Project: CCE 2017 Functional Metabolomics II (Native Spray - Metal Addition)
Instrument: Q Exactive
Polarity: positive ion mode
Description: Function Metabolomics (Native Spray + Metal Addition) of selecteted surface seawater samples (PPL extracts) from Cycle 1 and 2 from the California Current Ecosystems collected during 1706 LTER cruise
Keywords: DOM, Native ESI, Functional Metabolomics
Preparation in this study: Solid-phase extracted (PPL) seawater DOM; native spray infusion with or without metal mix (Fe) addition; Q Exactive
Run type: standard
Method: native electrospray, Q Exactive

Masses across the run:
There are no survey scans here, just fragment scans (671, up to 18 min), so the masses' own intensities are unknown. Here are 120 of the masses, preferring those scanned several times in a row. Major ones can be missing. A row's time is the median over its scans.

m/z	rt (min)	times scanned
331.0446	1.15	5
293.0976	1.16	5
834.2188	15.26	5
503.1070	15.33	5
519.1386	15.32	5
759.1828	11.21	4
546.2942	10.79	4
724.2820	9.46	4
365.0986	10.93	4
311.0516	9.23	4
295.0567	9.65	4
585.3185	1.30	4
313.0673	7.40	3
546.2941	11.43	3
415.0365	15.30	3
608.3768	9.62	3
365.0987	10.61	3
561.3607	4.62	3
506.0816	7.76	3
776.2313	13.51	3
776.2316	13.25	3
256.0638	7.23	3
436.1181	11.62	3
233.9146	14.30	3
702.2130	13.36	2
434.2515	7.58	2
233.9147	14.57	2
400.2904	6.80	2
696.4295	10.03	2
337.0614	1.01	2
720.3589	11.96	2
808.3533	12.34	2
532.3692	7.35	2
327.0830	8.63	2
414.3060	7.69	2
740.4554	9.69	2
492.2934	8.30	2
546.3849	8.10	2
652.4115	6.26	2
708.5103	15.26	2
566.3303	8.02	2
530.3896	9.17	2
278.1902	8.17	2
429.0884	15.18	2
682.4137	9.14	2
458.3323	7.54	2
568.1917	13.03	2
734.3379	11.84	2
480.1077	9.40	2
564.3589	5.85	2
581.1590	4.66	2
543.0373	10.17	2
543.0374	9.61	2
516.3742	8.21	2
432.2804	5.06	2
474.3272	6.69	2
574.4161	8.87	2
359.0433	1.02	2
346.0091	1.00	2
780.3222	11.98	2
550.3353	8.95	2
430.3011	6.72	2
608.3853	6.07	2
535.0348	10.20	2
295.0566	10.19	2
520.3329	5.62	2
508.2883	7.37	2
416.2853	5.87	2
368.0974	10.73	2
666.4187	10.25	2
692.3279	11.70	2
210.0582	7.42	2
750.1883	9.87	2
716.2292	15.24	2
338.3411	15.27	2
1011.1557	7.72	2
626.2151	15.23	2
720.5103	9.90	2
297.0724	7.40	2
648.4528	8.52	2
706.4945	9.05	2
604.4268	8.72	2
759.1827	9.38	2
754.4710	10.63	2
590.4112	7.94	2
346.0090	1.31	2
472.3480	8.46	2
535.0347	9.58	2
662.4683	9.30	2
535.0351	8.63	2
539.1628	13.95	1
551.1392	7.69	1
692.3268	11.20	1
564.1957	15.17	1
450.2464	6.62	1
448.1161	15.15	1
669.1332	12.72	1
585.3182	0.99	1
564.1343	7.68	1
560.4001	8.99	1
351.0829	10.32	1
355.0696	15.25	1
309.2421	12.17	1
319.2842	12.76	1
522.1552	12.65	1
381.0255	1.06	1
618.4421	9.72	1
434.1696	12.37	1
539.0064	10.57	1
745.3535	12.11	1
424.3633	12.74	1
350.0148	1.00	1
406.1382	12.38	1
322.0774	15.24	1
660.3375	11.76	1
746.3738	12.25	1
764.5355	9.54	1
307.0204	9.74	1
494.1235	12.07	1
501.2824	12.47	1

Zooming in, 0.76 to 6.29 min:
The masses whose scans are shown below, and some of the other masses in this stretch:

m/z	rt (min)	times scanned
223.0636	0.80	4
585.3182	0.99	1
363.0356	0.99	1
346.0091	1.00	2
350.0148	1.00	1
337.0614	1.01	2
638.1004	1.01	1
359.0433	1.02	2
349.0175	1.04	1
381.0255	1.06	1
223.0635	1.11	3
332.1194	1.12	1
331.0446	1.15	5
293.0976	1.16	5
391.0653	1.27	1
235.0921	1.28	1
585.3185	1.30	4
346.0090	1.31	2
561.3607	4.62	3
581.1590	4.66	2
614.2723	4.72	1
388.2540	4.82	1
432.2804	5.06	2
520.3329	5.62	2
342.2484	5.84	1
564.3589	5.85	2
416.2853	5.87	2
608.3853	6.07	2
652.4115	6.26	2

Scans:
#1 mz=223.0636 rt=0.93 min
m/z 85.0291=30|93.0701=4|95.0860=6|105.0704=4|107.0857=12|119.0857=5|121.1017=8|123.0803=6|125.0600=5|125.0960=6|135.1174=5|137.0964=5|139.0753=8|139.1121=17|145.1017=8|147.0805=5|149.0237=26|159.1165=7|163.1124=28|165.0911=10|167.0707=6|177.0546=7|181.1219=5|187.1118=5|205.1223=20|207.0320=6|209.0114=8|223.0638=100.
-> Low-mass fragments fit 119.0857 C9H11+, 107.0857 C8H11+, 105.0704 C8H9+, 95.0860 C7H11+, 93.0701 C7H9+, 85.0291 C4H5O2+.

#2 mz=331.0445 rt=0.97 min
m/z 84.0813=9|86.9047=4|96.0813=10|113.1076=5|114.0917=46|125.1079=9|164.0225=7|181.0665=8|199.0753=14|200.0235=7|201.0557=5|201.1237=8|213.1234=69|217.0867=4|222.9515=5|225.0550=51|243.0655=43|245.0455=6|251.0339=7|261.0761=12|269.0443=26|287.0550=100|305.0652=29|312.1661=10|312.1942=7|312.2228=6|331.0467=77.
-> Neutral losses: CO2 to 287.0550. Low-mass fragments fit 125.1079 C7H13N2+, 114.0917 C6H12NO+, 96.0813 C6H10N+, 84.0813 C5H10N+.

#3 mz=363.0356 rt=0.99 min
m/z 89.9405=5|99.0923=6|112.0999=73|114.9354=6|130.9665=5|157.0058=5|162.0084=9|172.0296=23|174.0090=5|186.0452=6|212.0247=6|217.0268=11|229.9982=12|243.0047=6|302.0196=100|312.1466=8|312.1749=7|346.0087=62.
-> Low-mass fragments fit 99.0923 C5H11N2+. Ranked ion formulas (unconfirmed): C13H13N2NaO7P+ 0.49; C10H17KN2O8P+ 0.43.

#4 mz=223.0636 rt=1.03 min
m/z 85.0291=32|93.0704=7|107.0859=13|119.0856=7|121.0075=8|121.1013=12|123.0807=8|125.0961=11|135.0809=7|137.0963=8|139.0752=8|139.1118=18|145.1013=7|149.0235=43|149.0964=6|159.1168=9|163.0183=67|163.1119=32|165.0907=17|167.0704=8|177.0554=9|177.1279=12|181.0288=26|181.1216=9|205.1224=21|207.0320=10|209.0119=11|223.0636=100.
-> Low-mass fragments fit 135.0809 C9H11O+, 119.0856 C9H11+, 107.0859 C8H11+, 93.0704 C7H9+, 85.0291 C4H5O2+.

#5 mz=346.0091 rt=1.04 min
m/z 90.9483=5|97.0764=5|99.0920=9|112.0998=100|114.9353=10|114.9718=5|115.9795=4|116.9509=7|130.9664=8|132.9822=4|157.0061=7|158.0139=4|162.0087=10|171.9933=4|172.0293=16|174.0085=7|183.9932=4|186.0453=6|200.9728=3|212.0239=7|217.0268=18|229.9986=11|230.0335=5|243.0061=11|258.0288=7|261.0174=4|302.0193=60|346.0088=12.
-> Neutral losses: CO2 to 302.0193. Low-mass fragments fit 99.0920 C5H11N2+, 97.0764 C5H9N2+.

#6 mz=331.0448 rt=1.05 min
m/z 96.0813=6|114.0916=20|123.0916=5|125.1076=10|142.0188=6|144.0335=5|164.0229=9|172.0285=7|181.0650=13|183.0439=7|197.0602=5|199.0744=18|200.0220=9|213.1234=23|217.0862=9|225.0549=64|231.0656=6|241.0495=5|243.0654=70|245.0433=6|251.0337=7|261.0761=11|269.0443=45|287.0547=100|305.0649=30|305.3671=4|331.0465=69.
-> Neutral losses: CO2 to 287.0547. Low-mass fragments fit 125.1076 C7H13N2+, 123.0916 C7H11N2+, 114.0916 C6H12NO+, 96.0813 C6H10N+.

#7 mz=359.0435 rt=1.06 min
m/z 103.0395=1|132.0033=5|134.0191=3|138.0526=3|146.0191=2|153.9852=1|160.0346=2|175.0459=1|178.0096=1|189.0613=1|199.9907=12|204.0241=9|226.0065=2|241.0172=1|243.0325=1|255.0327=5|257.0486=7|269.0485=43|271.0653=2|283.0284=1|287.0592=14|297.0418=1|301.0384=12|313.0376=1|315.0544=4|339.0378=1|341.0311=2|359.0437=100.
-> Ranked ion formulas (unconfirmed): C14H15O9S+ 0.53. Top candidate: [M+H]+ of C14H14O9S. Assuming C14H15O9S+: assigned ions: 315.0544 C13H15O7S+, 301.0384 C12H13O7S+, 287.0592 C12H15O6S+, 271.0653 C12H15O5S+, 269.0485 C12H13O5S+, 257.0486 C11H13O5S+, 255.0327 C11H11O5S+.

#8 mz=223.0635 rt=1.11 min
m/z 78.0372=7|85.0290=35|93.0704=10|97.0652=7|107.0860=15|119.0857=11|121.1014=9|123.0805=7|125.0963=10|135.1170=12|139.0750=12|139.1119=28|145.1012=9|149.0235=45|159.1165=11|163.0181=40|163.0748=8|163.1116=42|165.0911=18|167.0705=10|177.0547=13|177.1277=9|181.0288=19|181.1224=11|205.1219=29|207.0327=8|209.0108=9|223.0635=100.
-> Low-mass fragments fit 119.0857 C9H11+, 107.0860 C8H11+, 97.0652 C6H9O+, 93.0704 C7H9+, 85.0290 C4H5O2+.

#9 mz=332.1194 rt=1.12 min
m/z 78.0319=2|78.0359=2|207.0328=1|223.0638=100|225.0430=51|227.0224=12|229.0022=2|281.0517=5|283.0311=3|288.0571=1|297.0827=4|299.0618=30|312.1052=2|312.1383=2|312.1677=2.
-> Reads as siloxane background ion.

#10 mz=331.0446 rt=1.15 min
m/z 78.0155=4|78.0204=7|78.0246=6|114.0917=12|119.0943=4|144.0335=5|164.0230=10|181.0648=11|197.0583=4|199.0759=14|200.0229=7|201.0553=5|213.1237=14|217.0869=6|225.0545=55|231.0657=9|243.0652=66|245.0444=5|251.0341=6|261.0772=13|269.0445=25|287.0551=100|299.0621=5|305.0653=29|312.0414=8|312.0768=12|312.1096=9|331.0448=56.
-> Neutral losses: CO2 to 287.0551. Low-mass fragments fit 114.0917 C6H12NO+.

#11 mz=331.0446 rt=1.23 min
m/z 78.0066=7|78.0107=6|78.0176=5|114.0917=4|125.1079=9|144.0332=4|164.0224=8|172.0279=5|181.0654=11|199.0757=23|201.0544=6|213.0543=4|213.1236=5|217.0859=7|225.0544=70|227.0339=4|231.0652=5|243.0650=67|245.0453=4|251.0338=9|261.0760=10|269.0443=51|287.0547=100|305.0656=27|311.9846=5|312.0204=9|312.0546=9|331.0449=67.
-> Formula only (level 4): ion C16H11O8+; adduct uncertain.
Assigned peaks: 181.0654 C13H9O+ loss of C3H2O7 | 199.0757 C13H11O2+ loss of C3O6 | 201.0544 C12H9O3+ loss of C4H2O5 | 225.0544 C14H9O3+ loss of C2H2O5 | 231.0652 C13H11O4+ loss of C3O4 | 243.0650 C14H11O4+ loss of C2O4 | 269.0443 C15H9O5+ loss of CH2O3 | 287.0547 C15H11O6+ loss of CO2 | 331.0449 C16H11O8+ (precursor)

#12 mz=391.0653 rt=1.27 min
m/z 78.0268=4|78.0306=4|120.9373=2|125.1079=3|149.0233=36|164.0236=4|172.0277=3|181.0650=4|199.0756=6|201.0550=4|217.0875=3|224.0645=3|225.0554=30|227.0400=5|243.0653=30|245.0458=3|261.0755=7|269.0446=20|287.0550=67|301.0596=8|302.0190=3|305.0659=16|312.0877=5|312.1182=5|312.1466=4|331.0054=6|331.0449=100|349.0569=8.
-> Neutral losses: C2H4O2 to 331.0449, C3H2O3 to 305.0659. Ranked ion formulas (unconfirmed): C18H15O10+ 0.64; C12H16N4O9P+ 0.31. Top candidate: [M+H]+ of C18H14O10. Assuming C18H15O10+: assigned product ions: 349.0569 C16H13O9+, 331.0449 C16H11O8+, 305.0659 C15H13O7+, 287.0550 C15H11O6+, 269.0446 C15H9O5+, 261.0755 C14H13O5+, 243.0653 C14H11O4+, 225.0554 C14H9O3+, 201.0550 C12H9O3+, 199.0756 C13H11O2+, 181.0650 C13H9O+, 149.0233 C8H5O3+.

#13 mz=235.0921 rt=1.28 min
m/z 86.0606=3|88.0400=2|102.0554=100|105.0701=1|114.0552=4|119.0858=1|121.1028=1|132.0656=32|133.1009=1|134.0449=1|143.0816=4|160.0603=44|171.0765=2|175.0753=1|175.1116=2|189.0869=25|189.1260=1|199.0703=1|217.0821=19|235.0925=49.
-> Likely Ethylenediaminetriacetic acid, O=C(O)CNCCN(CC(=O)O)CC(=O)O (C8H14N2O6, [M+H]+).
Chance of each structure for C8H14N2O6 [M+H]+: Ethylenediaminetriacetic acid, O=C(O)CNCCN(CC(=O)O)CC(=O)O (0.71) | something else (0.29)
Assigned peaks: 102.0554 C4H8NO2+ (piece *CCNCC(=O)O) | 114.0552 C5H8NO2+ loss of C3H7NO4 | 132.0656 C5H10NO3+ loss of C3H5NO3 | 160.0603 C6H10NO4+ (piece *CCN(CC(=O)O)CC(=O)O) | 189.0869 C7H13N2O4+ loss of CH2O2 | 217.0821 C8H13N2O5+ loss of H2O | 235.0925 C8H15N2O6+ (precursor)

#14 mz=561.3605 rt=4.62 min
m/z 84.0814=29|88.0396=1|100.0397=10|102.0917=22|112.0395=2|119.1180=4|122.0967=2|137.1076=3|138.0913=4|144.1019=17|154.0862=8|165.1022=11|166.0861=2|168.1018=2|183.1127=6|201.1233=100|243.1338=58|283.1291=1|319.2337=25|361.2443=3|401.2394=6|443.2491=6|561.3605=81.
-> Neutral formula C25H48N6O8 ([M+H]+); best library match deferoxamine, SMILES CC(=O)N(O)CCCCCNC(=O)CCC(=O)N(O)CCCCCNC(=O)CCC(=O)N(O)CCCCCN.
Assigned peaks: 84.0814 C5H10N+ | 100.0397 C4H6NO2+ | 102.0917 C5H12NO+ | 112.0395 C5H6NO2+ | 119.1180 C5H15N2O+ (piece *N(O)CCCCCN) | 138.0913 C8H12NO+ | 144.1019 C7H14NO2+ (piece *CCCCCN(O)C(C)=O) | 154.0862 C8H12NO2+ | 165.1022 C9H13N2O+ | 168.1018 C9H14NO2+ | 183.1127 C9H15N2O2+ | 201.1233 C9H17N2O3+ | 243.1338 C11H19N2O4+ (piece *C(=O)CCC(=O)NCCCCCN(O)C(C)=O) | 283.1291 C13H19N2O5+ | 319.2337 C14H31N4O4+ (piece *N(O)CCCCCNC(=O)CCC(=O)N(O)CCCCCN) | 361.2443 C16H33N4O5+ | 401.2394 C18H33N4O6+ loss of C7H16N2O2 | 561.3605 C25H49N6O8+ (precursor)

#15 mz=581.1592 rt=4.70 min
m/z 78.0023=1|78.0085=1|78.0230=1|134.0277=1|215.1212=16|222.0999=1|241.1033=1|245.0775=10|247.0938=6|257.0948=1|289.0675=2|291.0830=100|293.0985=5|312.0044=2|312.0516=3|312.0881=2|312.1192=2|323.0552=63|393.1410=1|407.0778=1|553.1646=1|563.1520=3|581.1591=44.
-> Possibly a dimer of the ion at 291.0830. Ranked ion formulas (unconfirmed): C29H29N2O9S+ 0.43.

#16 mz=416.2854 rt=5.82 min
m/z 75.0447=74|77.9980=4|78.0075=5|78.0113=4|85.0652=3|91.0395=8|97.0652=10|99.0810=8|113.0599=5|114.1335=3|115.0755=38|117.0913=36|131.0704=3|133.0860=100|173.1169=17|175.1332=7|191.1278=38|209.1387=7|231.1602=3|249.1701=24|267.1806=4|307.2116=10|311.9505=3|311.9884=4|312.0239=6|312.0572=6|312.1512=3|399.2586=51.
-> Likely formula C18H38O9 ([M+NH4]+, ion C18H42NO9+).
Assigned peaks: 75.0447 C3H7O2+ | 91.0395 C3H7O3+ | 97.0652 C6H9O+ | 99.0810 C6H11O+ | 113.0599 C6H9O2+ | 115.0755 C6H11O2+ | 117.0913 C6H13O2+ | 133.0860 C6H13O3+ | 173.1169 C9H17O3+ | 175.1332 C9H19O3+ | 191.1278 C9H19O4+ | 209.1387 C9H21O5+ | 307.2116 C15H31O6+ | 399.2586 C18H39O9+ loss of NH3

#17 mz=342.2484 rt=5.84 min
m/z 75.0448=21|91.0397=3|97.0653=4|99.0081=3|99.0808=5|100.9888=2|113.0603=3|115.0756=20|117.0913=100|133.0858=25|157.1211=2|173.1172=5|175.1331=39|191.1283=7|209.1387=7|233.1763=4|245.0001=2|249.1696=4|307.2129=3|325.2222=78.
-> Likely formula C15H32O7 ([M+NH4]+, ion C15H36NO7+).
Assigned peaks: 75.0448 C3H7O2+ | 97.0653 C6H9O+ | 99.0808 C6H11O+ | 115.0756 C6H11O2+ | 117.0913 C6H13O2+ | 133.0858 C6H13O3+ | 173.1172 C9H17O3+ | 175.1331 C9H19O3+ | 209.1387 C9H21O5+ loss of C6H15NO2 | 325.2222 C15H33O7+ loss of NH3

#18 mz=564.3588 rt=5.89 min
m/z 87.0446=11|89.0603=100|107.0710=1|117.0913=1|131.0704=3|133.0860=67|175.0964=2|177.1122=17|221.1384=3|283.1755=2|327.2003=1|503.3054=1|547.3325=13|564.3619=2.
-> dodecaethylene glycol, C24H50O13, [M+NH4]+, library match (level 2). SMILES C(COCCOCCO)OCCOCCOCCOCCOCCOCCOCCOCCOCCO.
Assigned peaks: 87.0446 C4H7O2+ | 89.0603 C4H9O2+ (piece *CCOCCO) | 117.0913 C6H13O2+ | 131.0704 C6H11O3+ | 133.0860 C6H13O3+ (piece *CCOCCOCCO) | 175.0964 C8H15O4+ | 177.1122 C8H17O4+ (piece *CCOCCOCCOCCO) | 221.1384 C10H21O5+ (piece *CCOCCOCCOCCOCCO) | 503.3054 C22H47O12+ (piece *OCCOCCOCCOCCOCCOCCOCCOCCOCCOCCOCCO) | 547.3325 C24H51O13+ loss of NH3 | 564.3619 C24H54NO13+ (precursor)

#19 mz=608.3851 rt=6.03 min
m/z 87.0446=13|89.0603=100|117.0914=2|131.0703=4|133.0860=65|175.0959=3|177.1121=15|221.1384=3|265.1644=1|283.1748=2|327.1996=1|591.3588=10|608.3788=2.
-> C26H54O14, [M+NH4]+: HO-PEG13-OH or an isomer (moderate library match). OCCOCCOCCOCCOCCOCCOCCOCCOCCOCCOCCOCCOCCO.
Assigned peaks: 87.0446 C4H7O2+ | 89.0603 C4H9O2+ | 117.0914 C6H13O2+ | 133.0860 C6H13O3+ | 177.1121 C8H17O4+ | 221.1384 C10H21O5+ | 265.1644 C12H25O6+

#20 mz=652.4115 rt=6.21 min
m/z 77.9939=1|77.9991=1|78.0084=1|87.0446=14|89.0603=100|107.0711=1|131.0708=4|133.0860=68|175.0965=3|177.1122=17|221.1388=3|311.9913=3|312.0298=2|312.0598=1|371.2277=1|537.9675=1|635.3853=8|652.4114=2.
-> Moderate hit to HO-PEG14-OH, C(COCCOCCOCCOCCOCCO)OCCOCCOCCOCCOCCOCCOCCOCCO; C28H58O15 as [M+NH4]+. The formula is firmer than the structure.
Assigned peaks: 87.0446 C4H7O2+ | 89.0603 C4H9O2+ | 131.0708 C6H11O3+ | 133.0860 C6H13O3+ | 175.0965 C8H15O4+ | 177.1122 C8H17O4+ | 221.1388 C10H21O5+ | 635.3853 C28H59O15+ loss of NH3 | 652.4114 C28H62NO15+ (precursor)

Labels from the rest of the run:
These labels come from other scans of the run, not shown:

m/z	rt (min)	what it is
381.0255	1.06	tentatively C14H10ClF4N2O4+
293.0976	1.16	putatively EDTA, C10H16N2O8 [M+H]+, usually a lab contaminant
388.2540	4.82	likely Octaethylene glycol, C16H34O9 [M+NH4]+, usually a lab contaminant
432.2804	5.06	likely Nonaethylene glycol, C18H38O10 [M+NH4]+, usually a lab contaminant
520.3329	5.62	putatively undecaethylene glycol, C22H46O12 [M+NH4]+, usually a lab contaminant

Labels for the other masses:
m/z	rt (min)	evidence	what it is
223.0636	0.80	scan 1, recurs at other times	no label (perhaps background, or a peak's tail)
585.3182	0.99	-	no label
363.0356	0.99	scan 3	no label
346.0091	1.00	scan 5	no label
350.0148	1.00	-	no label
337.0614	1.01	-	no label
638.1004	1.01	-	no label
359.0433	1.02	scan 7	no label
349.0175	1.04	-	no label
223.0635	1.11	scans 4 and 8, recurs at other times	no label (perhaps background, or a peak's tail)
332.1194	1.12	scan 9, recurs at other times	probably a siloxane background ion (perhaps background, or a peak's tail)
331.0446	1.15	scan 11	C16H11O8+
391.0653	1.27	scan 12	no label
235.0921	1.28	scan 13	likely Ethylenediaminetriacetic acid, C8H14N2O6 [M+H]+
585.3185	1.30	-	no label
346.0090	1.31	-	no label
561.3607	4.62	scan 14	putatively deferoxamine, C25H48N6O8 [M+H]+
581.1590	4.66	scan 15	no label
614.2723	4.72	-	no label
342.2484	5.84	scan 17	probably C15H32O7 [M+NH4]+
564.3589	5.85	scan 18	putatively dodecaethylene glycol, C24H50O13 [M+NH4]+, usually a lab contaminant
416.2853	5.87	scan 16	probably C18H38O9 [M+NH4]+
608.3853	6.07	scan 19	tentatively HO-PEG13-OH or an isomer, C26H54O14 [M+NH4]+, usually a lab contaminant
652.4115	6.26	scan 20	tentatively HO-PEG14-OH or an isomer, C28H58O15 [M+NH4]+, usually a lab contaminant